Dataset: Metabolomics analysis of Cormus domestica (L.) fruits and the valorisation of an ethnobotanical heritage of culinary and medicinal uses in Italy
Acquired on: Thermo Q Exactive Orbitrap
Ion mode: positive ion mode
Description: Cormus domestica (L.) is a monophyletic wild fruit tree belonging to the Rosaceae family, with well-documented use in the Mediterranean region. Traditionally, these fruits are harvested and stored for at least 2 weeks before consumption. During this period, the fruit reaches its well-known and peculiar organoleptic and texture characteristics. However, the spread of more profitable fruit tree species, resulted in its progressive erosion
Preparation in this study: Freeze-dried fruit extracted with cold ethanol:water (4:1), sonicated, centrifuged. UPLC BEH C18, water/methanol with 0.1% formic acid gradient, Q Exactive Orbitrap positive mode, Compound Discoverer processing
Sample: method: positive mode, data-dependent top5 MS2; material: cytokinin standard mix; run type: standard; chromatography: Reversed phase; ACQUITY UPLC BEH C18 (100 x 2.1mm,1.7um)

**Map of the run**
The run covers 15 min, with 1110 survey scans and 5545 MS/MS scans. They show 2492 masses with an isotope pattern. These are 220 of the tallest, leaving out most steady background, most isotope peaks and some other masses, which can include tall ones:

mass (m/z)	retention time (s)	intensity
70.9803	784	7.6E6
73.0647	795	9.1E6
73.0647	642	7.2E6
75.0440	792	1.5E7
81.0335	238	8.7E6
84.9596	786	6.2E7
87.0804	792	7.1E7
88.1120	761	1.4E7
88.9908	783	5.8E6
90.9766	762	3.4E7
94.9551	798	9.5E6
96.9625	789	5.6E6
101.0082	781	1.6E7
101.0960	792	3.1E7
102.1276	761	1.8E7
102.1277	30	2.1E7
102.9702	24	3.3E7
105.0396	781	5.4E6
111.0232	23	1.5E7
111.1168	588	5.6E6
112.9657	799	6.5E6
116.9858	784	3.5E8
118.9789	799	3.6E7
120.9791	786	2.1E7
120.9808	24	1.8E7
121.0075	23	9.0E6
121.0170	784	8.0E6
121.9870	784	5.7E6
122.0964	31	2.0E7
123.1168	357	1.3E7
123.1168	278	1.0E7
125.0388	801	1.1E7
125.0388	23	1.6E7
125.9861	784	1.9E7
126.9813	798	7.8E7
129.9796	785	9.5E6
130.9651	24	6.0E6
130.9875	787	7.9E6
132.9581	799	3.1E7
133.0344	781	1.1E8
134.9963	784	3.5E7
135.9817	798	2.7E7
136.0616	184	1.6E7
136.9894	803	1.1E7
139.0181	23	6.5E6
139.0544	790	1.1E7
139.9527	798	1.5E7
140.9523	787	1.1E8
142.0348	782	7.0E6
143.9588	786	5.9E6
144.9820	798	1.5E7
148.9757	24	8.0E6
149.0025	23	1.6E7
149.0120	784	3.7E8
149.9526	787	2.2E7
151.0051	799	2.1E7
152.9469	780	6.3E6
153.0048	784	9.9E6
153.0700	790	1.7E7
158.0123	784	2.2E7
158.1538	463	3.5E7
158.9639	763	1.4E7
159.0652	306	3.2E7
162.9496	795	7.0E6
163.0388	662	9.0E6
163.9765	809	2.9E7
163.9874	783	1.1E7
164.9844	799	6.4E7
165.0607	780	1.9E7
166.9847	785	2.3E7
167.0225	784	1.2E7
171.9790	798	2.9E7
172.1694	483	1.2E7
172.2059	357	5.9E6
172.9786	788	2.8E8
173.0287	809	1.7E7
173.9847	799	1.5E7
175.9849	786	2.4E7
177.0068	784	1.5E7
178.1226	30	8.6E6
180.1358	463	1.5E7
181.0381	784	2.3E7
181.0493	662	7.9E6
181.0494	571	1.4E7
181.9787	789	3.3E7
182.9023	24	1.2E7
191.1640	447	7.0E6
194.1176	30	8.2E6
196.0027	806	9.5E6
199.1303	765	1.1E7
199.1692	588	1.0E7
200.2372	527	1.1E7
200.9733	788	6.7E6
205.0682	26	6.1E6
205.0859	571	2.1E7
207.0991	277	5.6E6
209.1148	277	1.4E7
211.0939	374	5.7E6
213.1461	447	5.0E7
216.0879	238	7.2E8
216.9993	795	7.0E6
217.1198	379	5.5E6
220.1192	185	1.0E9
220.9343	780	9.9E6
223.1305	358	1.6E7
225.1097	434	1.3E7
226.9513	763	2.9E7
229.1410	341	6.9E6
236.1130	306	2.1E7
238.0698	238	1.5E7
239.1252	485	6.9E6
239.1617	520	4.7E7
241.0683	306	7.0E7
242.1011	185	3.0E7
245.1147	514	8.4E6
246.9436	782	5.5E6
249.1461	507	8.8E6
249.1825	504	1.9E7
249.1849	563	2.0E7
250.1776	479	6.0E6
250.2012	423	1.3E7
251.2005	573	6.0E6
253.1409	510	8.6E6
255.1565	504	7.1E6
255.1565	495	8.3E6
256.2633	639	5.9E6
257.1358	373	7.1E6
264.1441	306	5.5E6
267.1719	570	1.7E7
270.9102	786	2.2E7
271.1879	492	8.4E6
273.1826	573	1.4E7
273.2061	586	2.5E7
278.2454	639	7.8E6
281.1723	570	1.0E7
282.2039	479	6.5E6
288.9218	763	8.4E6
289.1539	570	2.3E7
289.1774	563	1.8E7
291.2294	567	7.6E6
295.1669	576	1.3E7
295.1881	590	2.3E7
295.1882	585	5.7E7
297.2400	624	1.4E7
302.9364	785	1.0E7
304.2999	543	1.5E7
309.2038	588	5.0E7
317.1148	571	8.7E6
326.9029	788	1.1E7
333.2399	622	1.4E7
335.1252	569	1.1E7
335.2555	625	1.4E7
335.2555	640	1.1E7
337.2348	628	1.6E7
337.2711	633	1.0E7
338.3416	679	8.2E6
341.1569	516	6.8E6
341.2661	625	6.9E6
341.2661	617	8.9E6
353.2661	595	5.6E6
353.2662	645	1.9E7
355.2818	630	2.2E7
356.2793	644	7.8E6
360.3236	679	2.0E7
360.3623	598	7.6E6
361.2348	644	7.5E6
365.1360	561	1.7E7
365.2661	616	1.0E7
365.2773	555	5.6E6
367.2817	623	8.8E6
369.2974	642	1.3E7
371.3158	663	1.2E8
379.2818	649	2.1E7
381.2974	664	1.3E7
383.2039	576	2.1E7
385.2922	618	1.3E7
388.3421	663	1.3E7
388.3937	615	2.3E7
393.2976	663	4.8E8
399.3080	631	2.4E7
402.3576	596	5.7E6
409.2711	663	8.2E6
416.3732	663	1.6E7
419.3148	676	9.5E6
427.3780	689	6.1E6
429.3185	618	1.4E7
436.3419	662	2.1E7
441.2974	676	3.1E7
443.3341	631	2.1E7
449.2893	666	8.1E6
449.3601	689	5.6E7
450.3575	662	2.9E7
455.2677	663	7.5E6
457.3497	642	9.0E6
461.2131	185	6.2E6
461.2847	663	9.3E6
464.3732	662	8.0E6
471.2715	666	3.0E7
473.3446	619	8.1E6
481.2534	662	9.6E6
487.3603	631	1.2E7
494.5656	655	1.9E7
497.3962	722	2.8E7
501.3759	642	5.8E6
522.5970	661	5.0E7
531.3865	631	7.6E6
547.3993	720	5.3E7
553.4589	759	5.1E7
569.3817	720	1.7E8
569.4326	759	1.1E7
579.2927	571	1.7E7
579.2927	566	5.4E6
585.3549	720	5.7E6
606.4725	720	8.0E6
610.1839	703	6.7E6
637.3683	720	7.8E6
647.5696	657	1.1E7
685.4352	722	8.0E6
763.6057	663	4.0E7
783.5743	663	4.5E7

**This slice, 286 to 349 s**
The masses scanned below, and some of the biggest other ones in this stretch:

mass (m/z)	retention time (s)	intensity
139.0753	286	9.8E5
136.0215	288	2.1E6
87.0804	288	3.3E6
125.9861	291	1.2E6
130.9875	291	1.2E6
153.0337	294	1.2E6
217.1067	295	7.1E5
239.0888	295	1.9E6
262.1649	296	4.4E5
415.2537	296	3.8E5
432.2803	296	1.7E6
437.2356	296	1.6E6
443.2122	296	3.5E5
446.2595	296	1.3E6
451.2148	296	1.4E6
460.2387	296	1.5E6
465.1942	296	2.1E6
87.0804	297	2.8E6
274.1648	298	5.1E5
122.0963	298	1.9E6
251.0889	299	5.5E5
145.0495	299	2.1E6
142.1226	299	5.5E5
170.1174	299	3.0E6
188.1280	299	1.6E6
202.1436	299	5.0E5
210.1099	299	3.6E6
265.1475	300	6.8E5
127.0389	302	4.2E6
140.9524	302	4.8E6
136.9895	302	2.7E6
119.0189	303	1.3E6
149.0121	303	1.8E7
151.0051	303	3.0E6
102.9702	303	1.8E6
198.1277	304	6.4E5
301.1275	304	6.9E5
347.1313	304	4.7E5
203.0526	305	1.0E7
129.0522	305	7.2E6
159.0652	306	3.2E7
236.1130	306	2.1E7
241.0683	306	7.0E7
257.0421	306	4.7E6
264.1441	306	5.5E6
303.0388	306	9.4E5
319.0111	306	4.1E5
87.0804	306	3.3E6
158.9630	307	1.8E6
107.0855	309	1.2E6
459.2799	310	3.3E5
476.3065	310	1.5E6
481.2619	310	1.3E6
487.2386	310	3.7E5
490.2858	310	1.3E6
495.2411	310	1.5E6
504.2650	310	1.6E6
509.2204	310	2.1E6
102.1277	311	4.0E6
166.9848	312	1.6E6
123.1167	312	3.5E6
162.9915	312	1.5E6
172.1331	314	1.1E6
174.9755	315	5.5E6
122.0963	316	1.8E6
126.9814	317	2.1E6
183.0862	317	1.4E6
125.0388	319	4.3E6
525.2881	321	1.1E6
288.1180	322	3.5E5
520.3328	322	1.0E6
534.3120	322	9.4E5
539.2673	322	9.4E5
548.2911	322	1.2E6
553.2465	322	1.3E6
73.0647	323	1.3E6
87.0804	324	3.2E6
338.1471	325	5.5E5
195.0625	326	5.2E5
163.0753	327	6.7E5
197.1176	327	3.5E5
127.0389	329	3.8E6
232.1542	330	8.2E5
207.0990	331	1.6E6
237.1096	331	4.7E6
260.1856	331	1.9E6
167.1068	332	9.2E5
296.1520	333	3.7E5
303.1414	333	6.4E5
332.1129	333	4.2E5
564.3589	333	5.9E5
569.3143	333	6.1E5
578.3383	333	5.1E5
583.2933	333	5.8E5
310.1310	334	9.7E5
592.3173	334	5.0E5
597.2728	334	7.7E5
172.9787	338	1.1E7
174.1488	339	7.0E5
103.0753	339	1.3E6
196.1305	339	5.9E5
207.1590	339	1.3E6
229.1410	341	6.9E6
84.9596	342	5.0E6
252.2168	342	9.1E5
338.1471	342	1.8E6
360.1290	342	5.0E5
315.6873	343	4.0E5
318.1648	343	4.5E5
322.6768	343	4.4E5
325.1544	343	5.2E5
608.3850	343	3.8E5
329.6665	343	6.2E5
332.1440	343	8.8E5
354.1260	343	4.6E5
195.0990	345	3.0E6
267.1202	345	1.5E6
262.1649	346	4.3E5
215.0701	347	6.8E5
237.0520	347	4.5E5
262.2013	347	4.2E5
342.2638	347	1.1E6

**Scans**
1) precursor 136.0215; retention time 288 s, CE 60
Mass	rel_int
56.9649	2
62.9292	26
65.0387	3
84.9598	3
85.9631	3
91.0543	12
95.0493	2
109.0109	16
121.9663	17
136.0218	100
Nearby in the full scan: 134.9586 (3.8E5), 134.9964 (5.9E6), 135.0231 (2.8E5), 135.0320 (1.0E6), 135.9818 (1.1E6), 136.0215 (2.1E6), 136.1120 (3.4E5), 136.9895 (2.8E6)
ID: Ion formula probably C7H6NS+. The spectrum may be mixed.

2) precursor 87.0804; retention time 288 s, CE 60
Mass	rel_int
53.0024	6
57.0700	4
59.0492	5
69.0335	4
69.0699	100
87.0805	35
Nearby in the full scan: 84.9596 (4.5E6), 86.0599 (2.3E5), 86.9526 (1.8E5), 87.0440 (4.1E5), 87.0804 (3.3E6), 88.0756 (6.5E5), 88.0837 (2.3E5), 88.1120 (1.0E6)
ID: Ion C5H11O+, likely [M+H]+ of C5H10O; structure open. Confidence 0.99.
Assigned peaks: 59.0492 C3H7O+; 69.0699 C5H9+; 87.0805 C5H11O+ precursor
Possible structures for C5H10O [M+H]+ (probability): 25% Cyclopentanol, OC1CCCC1; 5% 2-Methyltetrahydrofuran, CC1CCCO1; 4% Isoprenol, C=C(C)CCO; 3% Tetrahydropyran, C1CCOCC1; 63% not listed

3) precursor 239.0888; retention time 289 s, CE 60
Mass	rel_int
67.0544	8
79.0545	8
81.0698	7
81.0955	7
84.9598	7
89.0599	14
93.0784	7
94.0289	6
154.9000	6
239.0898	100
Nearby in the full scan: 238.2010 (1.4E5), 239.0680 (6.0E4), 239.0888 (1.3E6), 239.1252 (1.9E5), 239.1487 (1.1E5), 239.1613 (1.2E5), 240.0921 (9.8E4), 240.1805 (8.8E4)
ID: Ion formula C10H16NaO5+; adduct and structure open. Another ion of the same compound would help confirm this.

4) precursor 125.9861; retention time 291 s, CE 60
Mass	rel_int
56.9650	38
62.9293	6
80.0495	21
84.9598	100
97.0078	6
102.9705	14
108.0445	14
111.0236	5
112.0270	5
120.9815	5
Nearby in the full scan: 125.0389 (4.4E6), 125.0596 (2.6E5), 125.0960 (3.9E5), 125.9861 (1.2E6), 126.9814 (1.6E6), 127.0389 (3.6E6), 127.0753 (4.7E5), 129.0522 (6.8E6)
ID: Reads as calcium adduct ion (CaC3H4NO2+). Confidence 0.65.

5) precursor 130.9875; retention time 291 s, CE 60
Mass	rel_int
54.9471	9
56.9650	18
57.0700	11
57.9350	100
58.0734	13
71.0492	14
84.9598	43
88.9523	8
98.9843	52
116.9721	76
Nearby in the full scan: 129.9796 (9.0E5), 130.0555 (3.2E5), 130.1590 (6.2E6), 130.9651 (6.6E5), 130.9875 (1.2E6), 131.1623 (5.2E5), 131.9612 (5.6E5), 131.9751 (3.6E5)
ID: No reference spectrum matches. No formula scored well. The spectrum may be mixed.

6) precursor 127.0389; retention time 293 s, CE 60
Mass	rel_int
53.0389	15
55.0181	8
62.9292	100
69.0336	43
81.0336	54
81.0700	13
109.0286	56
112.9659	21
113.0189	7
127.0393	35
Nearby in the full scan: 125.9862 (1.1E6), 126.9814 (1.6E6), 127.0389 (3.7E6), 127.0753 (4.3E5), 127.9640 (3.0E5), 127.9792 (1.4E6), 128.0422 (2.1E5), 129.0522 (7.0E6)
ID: Ion formula C6H7O3+; adduct and structure open. Confidence 1.00.
Assigned peaks: 53.0389 C4H5+; 55.0181 C3H3O+; 69.0336 C4H5O+; 81.0336 C5H5O+; 109.0286 C6H5O2+; 127.0393 C6H7O3+ precursor

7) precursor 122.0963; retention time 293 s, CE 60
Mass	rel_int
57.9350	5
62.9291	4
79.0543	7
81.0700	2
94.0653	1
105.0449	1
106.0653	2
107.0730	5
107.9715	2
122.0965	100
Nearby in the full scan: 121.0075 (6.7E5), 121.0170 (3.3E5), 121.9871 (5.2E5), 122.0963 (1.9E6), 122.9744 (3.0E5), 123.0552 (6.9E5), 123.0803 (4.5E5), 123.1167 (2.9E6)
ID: Ion formula C8H12N+; adduct and structure open. Confidence 1.00.
Assigned peaks: 79.0543 C6H7+; 81.0700 C6H9+; 94.0653 C6H8N+; 106.0653 C7H8N+; 107.0730 C7H9N+•; 122.0965 C8H12N+ precursor

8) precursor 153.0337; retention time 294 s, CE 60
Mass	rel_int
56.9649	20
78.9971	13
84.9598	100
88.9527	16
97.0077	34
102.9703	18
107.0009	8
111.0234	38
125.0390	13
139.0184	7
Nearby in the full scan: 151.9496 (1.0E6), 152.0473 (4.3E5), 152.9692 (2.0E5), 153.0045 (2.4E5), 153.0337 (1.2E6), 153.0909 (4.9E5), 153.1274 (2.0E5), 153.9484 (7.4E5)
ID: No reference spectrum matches. No formula scored well. Precursor loses C2H2O to 111.0234. The spectrum may be mixed.

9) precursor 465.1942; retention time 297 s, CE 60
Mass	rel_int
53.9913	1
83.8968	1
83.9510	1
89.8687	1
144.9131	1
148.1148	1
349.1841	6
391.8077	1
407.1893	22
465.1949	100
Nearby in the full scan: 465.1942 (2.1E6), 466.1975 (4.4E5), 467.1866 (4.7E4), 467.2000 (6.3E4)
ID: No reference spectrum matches. Tentative formulas, best first: C24H33O7S+, score 0.16.

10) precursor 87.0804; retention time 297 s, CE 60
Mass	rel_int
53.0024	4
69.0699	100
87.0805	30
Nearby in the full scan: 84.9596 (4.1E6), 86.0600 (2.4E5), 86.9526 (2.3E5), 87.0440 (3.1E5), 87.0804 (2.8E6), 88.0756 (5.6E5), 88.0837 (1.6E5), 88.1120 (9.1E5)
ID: Ion C5H11O+, likely [M+H]+ of C5H10O; structure open. Confidence 0.99.
Assigned peaks: 69.0699 C5H9+; 87.0805 C5H11O+ precursor
Possible structures for C5H10O [M+H]+ (probability): 25% Cyclopentanol, OC1CCCC1; 5% 2-Methyltetrahydrofuran, CC1CCCO1; 4% Isoprenol, C=C(C)CCO; 3% Tetrahydropyran, C1CCOCC1; 63% not listed

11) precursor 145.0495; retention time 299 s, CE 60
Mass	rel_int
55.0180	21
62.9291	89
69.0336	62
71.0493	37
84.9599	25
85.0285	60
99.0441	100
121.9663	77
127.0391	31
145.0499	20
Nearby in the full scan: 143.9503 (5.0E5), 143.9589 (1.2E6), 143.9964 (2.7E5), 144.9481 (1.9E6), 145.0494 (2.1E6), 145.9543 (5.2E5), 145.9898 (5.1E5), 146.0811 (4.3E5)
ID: Ion formula C6H9O4+; adduct and structure open. Confidence 1.00.
Assigned peaks: 55.0180 C3H3O+; 69.0336 C4H5O+; 71.0493 C4H7O+; 85.0285 C4H5O2+; 99.0441 C5H7O2+; 127.0391 C6H7O3+; 145.0499 C6H9O4+ precursor

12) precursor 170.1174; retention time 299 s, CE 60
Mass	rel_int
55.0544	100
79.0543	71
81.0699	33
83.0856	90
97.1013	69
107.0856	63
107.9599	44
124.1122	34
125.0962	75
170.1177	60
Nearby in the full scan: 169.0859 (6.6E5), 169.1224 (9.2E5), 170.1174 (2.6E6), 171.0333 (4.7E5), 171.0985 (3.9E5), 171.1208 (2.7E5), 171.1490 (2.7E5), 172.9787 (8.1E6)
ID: Level 3: related to the [M+H-H2O]+ ion of Azelaic acid, O=C(O)CCCCCCCC(=O)O, with +HN -O (-0.9840 Da). Ion formula C9H16NO2+. The formula is firmer than the structure.
Assigned peaks: 55.0544 C4H7+; 79.0543 C6H7+; 81.0699 C6H9+; 83.0856 C6H11+; 97.1013 C7H13+; 107.0856 C8H11+; 124.1122 C8H14N+; 125.0962 C8H13O+; 170.1177 C9H16NO2+ precursor

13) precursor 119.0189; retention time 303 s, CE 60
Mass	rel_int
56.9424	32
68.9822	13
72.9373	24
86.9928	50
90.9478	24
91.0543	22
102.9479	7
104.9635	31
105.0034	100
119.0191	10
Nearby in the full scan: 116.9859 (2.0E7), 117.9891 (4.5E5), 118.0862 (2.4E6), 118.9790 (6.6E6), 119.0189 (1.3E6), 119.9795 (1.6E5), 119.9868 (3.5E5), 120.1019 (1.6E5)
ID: Reads as inorganic or metal-containing ion. Confidence 0.80. The spectrum may be mixed.

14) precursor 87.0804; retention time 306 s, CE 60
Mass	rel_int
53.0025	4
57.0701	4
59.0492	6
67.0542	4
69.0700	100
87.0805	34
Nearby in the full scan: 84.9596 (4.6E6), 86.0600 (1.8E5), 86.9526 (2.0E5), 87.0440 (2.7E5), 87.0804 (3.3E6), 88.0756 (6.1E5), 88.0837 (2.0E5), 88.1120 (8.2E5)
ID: Ion C5H11O+, likely [M+H]+ of C5H10O; structure open. Confidence 0.99.
Assigned peaks: 59.0492 C3H7O+; 69.0700 C5H9+; 87.0805 C5H11O+ precursor
Possible structures for C5H10O [M+H]+ (probability): 25% Cyclopentanol, OC1CCCC1; 5% 2-Methyltetrahydrofuran, CC1CCCO1; 4% Isoprenol, C=C(C)CCO; 3% Tetrahydropyran, C1CCOCC1; 63% not listed

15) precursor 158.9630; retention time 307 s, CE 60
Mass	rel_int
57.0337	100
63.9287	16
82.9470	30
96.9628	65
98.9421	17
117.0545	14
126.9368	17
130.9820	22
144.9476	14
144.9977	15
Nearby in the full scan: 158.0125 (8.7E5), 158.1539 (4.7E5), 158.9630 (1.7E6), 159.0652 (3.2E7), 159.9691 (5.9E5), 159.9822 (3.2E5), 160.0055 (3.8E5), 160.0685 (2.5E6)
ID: Reads as salt cluster ion. Confidence 0.80. The spectrum may be mixed.

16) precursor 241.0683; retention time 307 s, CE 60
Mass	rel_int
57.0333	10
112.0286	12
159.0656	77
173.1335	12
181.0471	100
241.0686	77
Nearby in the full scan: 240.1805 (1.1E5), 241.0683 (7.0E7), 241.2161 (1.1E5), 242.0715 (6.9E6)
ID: triacetin, CC(=O)OCC(COC(C)=O)OC(C)=O; C9H14O6, [M+Na]+. No standard was run. Confidence 0.92. Likely class: Glycerolipids.
Assigned peaks: 57.0333 C3H5O+; 159.0656 C7H11O4+; 181.0471 C7H10NaO4+; 241.0686 C9H14NaO6+ precursor
Possible structures for C9H14O6 [M+Na]+ (probability): 92% triacetin, CC(=O)OCC(COC(C)=O)OC(C)=O; 8% not listed

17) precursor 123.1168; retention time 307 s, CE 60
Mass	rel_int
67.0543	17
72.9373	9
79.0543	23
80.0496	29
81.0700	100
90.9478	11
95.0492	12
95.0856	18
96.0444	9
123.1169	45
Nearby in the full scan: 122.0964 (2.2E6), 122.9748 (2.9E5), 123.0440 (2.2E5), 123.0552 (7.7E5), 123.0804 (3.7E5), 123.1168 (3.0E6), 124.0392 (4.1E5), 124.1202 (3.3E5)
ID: Ion formula C9H15+; adduct and structure open. Confidence 1.00.
Assigned peaks: 67.0543 C5H7+; 79.0543 C6H7+; 81.0700 C6H9+; 95.0856 C7H11+; 123.1169 C9H15+ precursor

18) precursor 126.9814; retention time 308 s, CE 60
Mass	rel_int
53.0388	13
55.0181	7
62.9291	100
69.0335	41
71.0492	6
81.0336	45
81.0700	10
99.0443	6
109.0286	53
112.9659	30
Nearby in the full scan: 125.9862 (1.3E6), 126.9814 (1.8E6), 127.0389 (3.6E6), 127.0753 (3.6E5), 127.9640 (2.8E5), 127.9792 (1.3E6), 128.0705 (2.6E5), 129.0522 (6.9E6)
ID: Reads as copper adduct ion (CuC2H8O2+). This scan alone may not settle the call. Confidence 0.85. The spectrum may be mixed.

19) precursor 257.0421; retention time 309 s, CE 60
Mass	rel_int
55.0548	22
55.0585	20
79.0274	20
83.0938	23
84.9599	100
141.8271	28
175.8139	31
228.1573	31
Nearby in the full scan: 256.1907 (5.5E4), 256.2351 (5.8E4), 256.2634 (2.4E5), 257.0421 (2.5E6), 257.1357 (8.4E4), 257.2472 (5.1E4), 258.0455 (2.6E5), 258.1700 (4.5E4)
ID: Elutes with scan 16, and together they fit one molecule, C9H14O6, as [M+Na]+ there and [M+K]+ here. So this ion is probably C9H14KO6+.

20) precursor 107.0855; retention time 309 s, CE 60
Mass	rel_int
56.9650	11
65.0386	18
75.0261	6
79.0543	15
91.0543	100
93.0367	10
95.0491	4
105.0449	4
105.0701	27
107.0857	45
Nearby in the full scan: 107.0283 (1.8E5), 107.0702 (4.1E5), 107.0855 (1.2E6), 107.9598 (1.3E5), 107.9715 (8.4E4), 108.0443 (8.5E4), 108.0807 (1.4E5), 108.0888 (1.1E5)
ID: Ion formula C8H11+; adduct and structure open. Confidence 1.00.
Assigned peaks: 65.0386 C5H5+; 79.0543 C6H7+; 91.0543 C7H7+; 107.0857 C8H11+ precursor
Possible structures for C8H12O [M+H-H2O]+ (probability): 7% 2,5-dimethylcyclohexa-2,4-dien-1-ol, CC1=CC=C(C)C(O)C1; 6% 1,5-dimethylcyclohexa-2,4-dien-1-ol, CC1=CC=CC(C)(O)C1; 5% 1,4-dimethylcyclohexa-2,4-dien-1-ol, CC1=CCC(C)(O)C=C1; 82% not listed

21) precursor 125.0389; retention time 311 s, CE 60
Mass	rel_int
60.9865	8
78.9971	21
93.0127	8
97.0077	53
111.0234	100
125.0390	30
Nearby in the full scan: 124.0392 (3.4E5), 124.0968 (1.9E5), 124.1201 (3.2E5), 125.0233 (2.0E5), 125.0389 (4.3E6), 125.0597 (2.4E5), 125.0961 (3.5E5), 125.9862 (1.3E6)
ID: Reads as aluminium adduct ion (AlC2H10O4+). Confidence 0.86.

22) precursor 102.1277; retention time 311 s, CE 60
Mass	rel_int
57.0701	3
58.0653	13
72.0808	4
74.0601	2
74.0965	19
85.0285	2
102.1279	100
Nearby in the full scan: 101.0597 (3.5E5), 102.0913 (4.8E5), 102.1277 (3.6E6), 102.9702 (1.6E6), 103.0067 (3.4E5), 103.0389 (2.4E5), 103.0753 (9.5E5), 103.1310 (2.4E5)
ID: Ion formula C6H16N+; adduct and structure open. Confidence 1.00. Likely class: Organonitrogen compounds.
Assigned peaks: 57.0701 C4H9+; 58.0653 C3H8N+; 72.0808 C4H10N+; 74.0965 C4H12N+; 102.1279 C6H16N+ precursor

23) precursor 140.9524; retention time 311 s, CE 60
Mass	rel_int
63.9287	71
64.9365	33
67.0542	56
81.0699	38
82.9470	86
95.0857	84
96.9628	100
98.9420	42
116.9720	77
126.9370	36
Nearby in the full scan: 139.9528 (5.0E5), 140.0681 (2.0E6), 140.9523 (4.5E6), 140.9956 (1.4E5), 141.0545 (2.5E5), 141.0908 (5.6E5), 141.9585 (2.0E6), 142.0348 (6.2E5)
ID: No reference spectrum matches. No formula scored well. Precursor loses C2H2O to 98.9420, CO2 to 96.9628.

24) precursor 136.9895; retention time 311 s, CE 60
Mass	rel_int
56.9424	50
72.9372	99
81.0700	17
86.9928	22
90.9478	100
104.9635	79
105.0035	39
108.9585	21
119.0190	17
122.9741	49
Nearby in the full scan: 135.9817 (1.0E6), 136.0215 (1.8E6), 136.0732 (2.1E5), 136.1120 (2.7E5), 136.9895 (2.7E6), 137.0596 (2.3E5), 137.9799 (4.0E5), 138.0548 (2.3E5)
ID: Reads as iron adduct ion (FeC2H9O3+). Confidence 0.97.

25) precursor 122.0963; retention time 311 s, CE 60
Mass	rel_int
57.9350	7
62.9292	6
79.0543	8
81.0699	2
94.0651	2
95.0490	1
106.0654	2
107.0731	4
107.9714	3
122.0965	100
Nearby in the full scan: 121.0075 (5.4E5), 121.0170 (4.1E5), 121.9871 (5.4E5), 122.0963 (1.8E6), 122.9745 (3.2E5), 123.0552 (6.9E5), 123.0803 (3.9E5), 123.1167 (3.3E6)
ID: Ion C8H12N+, likely [M+H]+ of C8H11N; structure open.

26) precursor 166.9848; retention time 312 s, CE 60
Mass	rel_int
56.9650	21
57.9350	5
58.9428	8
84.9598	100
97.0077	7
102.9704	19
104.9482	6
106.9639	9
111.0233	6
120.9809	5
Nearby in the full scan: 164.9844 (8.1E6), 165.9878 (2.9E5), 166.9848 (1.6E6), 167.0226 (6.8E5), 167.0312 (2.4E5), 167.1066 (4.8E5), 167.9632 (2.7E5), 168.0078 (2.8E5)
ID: Reads as inorganic or metal-containing ion. Confidence 0.80. The spectrum may be mixed.

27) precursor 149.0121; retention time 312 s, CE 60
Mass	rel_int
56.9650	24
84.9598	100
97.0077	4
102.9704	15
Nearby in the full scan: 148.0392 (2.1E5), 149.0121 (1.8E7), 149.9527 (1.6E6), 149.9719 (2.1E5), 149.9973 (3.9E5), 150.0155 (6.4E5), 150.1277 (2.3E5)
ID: Reads as calcium adduct ion (CaC3H9O4+). Confidence 0.96.

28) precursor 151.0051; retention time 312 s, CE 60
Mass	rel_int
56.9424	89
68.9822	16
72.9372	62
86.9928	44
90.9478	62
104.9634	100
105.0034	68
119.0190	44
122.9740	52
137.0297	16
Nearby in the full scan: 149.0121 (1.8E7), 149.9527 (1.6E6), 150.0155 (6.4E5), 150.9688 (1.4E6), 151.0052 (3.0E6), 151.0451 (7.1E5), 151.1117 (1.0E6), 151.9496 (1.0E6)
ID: Reads as inorganic or metal-containing ion. Confidence 0.80. The spectrum may be mixed.

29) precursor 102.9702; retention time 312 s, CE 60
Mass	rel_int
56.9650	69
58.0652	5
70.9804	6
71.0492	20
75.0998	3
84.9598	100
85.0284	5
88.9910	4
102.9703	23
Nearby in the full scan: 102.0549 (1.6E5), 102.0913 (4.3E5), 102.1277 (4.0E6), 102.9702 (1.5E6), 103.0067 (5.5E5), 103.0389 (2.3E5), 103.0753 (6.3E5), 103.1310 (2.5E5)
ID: Reads as calcium adduct ion (CaCH3O3+). Confidence 0.91. The spectrum may be mixed.

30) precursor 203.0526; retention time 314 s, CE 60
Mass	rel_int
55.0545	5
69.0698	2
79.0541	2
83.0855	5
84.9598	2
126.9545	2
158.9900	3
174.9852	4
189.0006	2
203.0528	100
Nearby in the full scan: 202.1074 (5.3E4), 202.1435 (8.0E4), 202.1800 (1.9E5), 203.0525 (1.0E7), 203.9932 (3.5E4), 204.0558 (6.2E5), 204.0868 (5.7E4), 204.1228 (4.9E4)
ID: Ion C6H12NaO6+, likely [M+Na]+ of C6H12O6; structure open. Confidence 0.91.
Assigned peaks: 55.0545 C4H7+; 158.9900 C3H4NaO6+; 203.0528 C6H12NaO6+ precursor

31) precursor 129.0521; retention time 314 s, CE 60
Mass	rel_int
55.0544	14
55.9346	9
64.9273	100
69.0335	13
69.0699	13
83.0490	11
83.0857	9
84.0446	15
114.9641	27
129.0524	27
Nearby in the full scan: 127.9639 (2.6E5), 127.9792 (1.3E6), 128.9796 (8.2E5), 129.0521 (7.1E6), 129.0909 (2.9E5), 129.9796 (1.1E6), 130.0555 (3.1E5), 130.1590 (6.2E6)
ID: Ion C4H10NaO3+, likely [M+Na]+ of C4H10O3; structure open. Much of the strong signal is not assigned to this ion.

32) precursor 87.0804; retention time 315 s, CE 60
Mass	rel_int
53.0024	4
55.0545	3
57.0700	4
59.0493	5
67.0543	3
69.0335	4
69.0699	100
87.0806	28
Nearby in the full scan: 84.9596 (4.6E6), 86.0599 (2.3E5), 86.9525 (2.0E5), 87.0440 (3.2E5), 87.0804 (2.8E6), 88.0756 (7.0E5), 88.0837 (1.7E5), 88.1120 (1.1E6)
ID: Ion C5H11O+, likely [M+H]+ of C5H10O; structure open. Confidence 0.99.
Assigned peaks: 59.0493 C3H7O+; 69.0699 C5H9+; 87.0806 C5H11O+ precursor
Possible structures for C5H10O [M+H]+ (probability): 25% Cyclopentanol, OC1CCCC1; 5% 2-Methyltetrahydrofuran, CC1CCCO1; 4% Isoprenol, C=C(C)CCO; 3% Tetrahydropyran, C1CCOCC1; 63% not listed

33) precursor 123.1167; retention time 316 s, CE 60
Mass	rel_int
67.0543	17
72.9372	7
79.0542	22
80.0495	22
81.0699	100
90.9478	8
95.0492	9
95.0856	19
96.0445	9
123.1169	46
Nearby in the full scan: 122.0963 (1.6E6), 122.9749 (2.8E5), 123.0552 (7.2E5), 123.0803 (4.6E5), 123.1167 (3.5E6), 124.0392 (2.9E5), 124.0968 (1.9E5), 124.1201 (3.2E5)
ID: Ion formula C9H15+; adduct and structure open. Confidence 1.00.
Assigned peaks: 67.0543 C5H7+; 79.0542 C6H7+; 81.0699 C6H9+; 95.0856 C7H11+; 123.1169 C9H15+ precursor

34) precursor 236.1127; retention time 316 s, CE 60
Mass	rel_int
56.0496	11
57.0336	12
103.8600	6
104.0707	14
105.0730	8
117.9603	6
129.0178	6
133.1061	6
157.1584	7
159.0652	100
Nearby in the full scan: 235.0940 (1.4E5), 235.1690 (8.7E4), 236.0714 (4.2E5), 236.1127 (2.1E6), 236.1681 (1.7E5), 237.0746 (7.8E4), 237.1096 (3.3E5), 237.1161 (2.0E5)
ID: Elutes with scan 16, and the two masses fit one molecule, C9H14O6, as [M+Na]+ there and [M+NH4]+ here. That would make the ion C9H18NO6+.
Assigned peaks: 57.0336 C3H5O+; 129.0178 C5H5O4+; 159.0652 C7H11O4+
Possible structures for C9H14O6 [M+NH4]+ (probability): 33% triacetin, CC(=O)OCC(COC(C)=O)OC(C)=O; 67% not listed

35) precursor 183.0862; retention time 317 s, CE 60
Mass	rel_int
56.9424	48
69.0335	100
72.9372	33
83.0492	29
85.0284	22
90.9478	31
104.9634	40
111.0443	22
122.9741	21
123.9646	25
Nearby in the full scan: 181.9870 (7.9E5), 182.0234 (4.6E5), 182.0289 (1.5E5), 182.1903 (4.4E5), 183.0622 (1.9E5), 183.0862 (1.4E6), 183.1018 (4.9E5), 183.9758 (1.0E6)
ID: [M+H]+ of C6H14O6; a weak lead is Mannitol, OCC(O)C(O)C(O)C(O)CO or something close to it. The spectrum may be mixed.

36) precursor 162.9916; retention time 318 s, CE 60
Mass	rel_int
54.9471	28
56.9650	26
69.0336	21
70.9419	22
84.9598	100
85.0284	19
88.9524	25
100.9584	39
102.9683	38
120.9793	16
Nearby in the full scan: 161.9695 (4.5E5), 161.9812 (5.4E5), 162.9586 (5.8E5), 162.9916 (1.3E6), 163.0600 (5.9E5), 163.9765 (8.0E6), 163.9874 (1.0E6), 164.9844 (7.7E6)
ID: Reads as inorganic or metal-containing ion. Confidence 0.80. The spectrum may be mixed.

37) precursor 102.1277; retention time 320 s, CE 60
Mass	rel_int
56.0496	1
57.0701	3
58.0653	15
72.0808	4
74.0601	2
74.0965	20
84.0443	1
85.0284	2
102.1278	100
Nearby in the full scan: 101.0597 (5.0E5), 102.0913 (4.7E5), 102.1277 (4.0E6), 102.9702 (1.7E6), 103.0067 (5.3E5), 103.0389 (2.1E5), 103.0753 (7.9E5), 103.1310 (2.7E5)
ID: Ion formula C6H16N+; adduct and structure open. Confidence 1.00. Likely class: Organonitrogen compounds.
Assigned peaks: 57.0701 C4H9+; 58.0653 C3H8N+; 72.0808 C4H10N+; 74.0965 C4H12N+; 102.1278 C6H16N+ precursor

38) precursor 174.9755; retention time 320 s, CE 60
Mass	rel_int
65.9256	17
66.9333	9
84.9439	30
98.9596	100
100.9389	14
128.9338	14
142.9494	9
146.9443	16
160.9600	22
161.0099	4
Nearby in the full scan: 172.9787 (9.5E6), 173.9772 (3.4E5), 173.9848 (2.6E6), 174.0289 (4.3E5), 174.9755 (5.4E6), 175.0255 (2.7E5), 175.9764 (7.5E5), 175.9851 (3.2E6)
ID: Reads as inorganic or metal-containing ion. Confidence 0.80.

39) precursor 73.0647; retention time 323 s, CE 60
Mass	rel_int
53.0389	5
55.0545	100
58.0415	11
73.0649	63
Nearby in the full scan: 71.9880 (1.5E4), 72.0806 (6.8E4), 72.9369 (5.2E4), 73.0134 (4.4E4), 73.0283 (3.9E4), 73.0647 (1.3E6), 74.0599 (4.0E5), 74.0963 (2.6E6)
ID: Ion C4H9O+, likely [M+H]+ of C4H8O; structure open. Confidence 0.95.
Assigned peaks: 55.0545 C4H7+; 73.0649 C4H9O+ precursor
Possible structures for C4H8O [M+H]+ (probability): 29% Butanone, CCC(C)=O; 11% 2-methylpropanal, CC(C)C=O; 60% not listed

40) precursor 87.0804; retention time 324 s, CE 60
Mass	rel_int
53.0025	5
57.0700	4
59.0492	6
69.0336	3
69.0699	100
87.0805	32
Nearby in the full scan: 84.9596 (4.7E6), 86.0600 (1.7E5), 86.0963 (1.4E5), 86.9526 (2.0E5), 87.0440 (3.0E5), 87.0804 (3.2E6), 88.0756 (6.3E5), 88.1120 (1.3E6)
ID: Ion C5H11O+, likely [M+H]+ of C5H10O; structure open. Confidence 0.99.
Assigned peaks: 59.0492 C3H7O+; 69.0699 C5H9+; 87.0805 C5H11O+ precursor
Possible structures for C5H10O [M+H]+ (probability): 25% Cyclopentanol, OC1CCCC1; 5% 2-Methyltetrahydrofuran, CC1CCCO1; 4% Isoprenol, C=C(C)CCO; 3% Tetrahydropyran, C1CCOCC1; 63% not listed

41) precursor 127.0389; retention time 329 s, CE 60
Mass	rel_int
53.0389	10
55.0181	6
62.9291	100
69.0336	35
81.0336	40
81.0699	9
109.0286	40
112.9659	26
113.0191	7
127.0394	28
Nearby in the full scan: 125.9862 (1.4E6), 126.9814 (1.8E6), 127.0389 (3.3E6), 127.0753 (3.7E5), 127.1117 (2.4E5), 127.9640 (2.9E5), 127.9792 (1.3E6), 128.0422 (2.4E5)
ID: Ion formula C6H7O3+; adduct and structure open.

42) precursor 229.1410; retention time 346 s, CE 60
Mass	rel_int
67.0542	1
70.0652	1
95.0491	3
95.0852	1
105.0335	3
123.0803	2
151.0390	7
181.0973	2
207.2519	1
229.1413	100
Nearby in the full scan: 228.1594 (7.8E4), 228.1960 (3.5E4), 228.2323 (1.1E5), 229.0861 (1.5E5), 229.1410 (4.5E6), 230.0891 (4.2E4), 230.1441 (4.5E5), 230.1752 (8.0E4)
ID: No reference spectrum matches. No formula scored well.

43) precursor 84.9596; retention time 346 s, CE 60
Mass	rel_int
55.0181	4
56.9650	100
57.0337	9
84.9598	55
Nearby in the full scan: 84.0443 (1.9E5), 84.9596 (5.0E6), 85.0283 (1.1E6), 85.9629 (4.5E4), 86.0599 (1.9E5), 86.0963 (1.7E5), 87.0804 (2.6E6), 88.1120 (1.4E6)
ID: Reads as inorganic or metal-containing ion. Confidence 0.80.

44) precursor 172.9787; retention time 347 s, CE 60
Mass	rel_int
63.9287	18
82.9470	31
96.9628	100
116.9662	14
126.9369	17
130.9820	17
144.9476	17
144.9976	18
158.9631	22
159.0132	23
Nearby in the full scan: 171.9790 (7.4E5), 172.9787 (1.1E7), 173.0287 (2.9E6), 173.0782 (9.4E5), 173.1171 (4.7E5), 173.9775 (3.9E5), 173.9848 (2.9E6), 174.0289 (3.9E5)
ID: Reads as inorganic or metal-containing ion. Confidence 0.80.

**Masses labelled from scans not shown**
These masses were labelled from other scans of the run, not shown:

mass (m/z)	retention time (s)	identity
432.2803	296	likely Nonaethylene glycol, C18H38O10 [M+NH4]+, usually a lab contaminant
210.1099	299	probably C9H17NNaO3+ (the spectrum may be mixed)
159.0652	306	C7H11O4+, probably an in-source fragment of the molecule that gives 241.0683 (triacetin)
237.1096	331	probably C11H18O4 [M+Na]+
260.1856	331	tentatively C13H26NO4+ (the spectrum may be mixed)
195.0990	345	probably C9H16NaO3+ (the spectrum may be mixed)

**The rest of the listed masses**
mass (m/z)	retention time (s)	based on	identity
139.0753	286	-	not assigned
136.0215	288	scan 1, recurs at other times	tentatively C7H6NS+ (the spectrum may be mixed) (perhaps background, or a peak's tail)
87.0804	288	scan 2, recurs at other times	probably C5H10O [M+H]+ (perhaps background, or a peak's tail)
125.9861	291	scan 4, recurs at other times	probably a calcium adduct ion (perhaps background, or a peak's tail)
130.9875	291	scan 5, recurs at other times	not assigned (perhaps background, or a peak's tail)
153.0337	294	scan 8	not assigned
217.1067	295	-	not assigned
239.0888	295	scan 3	probably C10H16NaO5+
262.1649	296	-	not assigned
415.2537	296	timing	probably [M+H]+ of the molecule that gives 432.2803 (likely Nonaethylene glycol), usually a lab contaminant
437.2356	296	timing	probably [M+Na]+ of the molecule that gives 432.2803 (likely Nonaethylene glycol), usually a lab contaminant
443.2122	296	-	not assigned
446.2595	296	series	likely an ethoxylated polymer, in a series with steps of C2H4O
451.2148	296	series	likely an ethoxylated polymer, in a series with steps of C2H4O
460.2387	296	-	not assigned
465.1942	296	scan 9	not assigned
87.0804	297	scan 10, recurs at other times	probably C5H10O [M+H]+ (perhaps background, or a peak's tail)
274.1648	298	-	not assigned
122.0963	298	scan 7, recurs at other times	C8H12N+ (perhaps background, or a peak's tail)
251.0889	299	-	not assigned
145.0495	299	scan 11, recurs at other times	C6H9O4+ (perhaps background, or a peak's tail)
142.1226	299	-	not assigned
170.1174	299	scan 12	C9H16NO2+
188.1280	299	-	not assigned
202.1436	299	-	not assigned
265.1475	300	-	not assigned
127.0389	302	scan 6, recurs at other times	C6H7O3+ (perhaps background, or a peak's tail)
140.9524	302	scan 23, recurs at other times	not assigned (perhaps background, or a peak's tail)
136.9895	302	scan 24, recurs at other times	probably an iron adduct ion (perhaps background, or a peak's tail)
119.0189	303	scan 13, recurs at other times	probably an inorganic or metal-containing ion (perhaps background, or a peak's tail)
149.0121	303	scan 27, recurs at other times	probably a calcium adduct ion (perhaps background, or a peak's tail)
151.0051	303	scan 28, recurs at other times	probably an inorganic or metal-containing ion (perhaps background, or a peak's tail)
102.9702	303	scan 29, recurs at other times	probably a calcium adduct ion (perhaps background, or a peak's tail)
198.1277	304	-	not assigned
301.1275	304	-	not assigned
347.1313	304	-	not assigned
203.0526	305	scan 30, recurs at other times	probably C6H12O6 [M+Na]+ (perhaps background, or a peak's tail)
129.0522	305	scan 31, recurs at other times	probably C4H10O3 [M+Na]+ (the spectrum may be mixed) (perhaps background, or a peak's tail)
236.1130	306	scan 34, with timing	probably [M+NH4]+ of the molecule that gives 241.0683 (triacetin)
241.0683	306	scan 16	triacetin, C9H14O6 [M+Na]+
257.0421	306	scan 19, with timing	probably [M+K]+ of the molecule that gives 241.0683 (triacetin)
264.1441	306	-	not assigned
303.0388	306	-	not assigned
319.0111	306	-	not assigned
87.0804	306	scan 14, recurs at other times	probably C5H10O [M+H]+ (perhaps background, or a peak's tail)
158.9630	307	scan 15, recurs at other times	probably a salt cluster ion (perhaps background, or a peak's tail)
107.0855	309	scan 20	C8H11+
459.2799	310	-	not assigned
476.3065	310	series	likely an ethoxylated polymer, in a series with steps of C2H4O
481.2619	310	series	likely an ethoxylated polymer, in a series with steps of C2H4O
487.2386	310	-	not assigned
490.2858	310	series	likely an ethoxylated polymer, in a series with steps of C2H4O
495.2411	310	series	likely an ethoxylated polymer, in a series with steps of C2H4O
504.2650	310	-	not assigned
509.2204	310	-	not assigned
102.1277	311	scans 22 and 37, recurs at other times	C6H16N+ (perhaps background, or a peak's tail)
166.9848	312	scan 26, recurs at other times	probably an inorganic or metal-containing ion (perhaps background, or a peak's tail)
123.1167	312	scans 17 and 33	C9H15+
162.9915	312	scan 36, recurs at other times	probably an inorganic or metal-containing ion (perhaps background, or a peak's tail)
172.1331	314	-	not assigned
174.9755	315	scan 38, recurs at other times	probably an inorganic or metal-containing ion (perhaps background, or a peak's tail)
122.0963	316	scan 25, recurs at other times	probably C8H11N [M+H]+ (perhaps background, or a peak's tail)
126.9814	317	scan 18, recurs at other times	probably a copper adduct ion (perhaps background, or a peak's tail)
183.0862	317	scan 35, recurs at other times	tentatively Mannitol or an isomer, C6H14O6 [M+H]+ (the spectrum may be mixed) (perhaps background, or a peak's tail)
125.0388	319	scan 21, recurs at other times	probably an aluminium adduct ion (perhaps background, or a peak's tail)
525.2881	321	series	likely an ethoxylated polymer, in a series with steps of C2H4O
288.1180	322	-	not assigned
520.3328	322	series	likely an ethoxylated polymer, in a series with steps of C2H4O
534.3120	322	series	likely an ethoxylated polymer, in a series with steps of C2H4O
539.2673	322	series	likely an ethoxylated polymer, in a series with steps of C2H4O
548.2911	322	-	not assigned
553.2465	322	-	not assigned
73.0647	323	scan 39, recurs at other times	probably C4H8O [M+H]+ (perhaps background, or a peak's tail)
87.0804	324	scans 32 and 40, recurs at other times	probably C5H10O [M+H]+ (perhaps background, or a peak's tail)
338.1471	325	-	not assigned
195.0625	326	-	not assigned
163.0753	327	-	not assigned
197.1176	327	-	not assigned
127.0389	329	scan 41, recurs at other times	probably C6H7O3+ (perhaps background, or a peak's tail)
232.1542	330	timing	probably [M+NH4]+ of the molecule that gives 237.1096 (C11H18O4)
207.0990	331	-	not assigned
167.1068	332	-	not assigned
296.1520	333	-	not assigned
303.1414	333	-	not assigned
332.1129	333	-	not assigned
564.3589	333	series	likely an ethoxylated polymer, in a series with steps of C2H4O
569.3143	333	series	likely an ethoxylated polymer, in a series with steps of C2H4O
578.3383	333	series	likely an ethoxylated polymer, in a series with steps of C2H4O
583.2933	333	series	likely an ethoxylated polymer, in a series with steps of C2H4O
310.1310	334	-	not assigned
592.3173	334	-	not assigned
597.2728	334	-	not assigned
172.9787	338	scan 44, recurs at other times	probably an inorganic or metal-containing ion (perhaps background, or a peak's tail)
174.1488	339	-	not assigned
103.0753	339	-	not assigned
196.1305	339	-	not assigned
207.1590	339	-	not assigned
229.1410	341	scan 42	not assigned
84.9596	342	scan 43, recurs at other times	probably an inorganic or metal-containing ion (perhaps background, or a peak's tail)
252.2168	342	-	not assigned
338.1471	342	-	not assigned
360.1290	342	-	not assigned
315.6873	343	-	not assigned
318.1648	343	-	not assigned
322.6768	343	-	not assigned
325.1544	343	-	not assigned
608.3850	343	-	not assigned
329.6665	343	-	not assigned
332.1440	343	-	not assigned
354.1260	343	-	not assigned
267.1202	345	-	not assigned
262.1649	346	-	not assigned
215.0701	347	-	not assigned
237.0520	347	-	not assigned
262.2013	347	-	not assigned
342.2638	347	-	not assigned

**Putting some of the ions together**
- At 296 s, 3 masses probably come from one molecule, likely Nonaethylene glycol (C18H38O10), usually a lab contaminant: 432.2803 [M+NH4]+, 415.2537 [M+H]+ and 437.2356 [M+Na]+.
- At 306 s, 4 masses probably come from one molecule, triacetin (C9H14O6): 241.0683 [M+Na]+, 236.1130 [M+NH4]+, 257.0421 [M+K]+ and 159.0652 fragment.
- At 331 s, 2 masses probably come from one molecule, C11H18O4: 237.1096 [M+Na]+ and 232.1542 [M+NH4]+.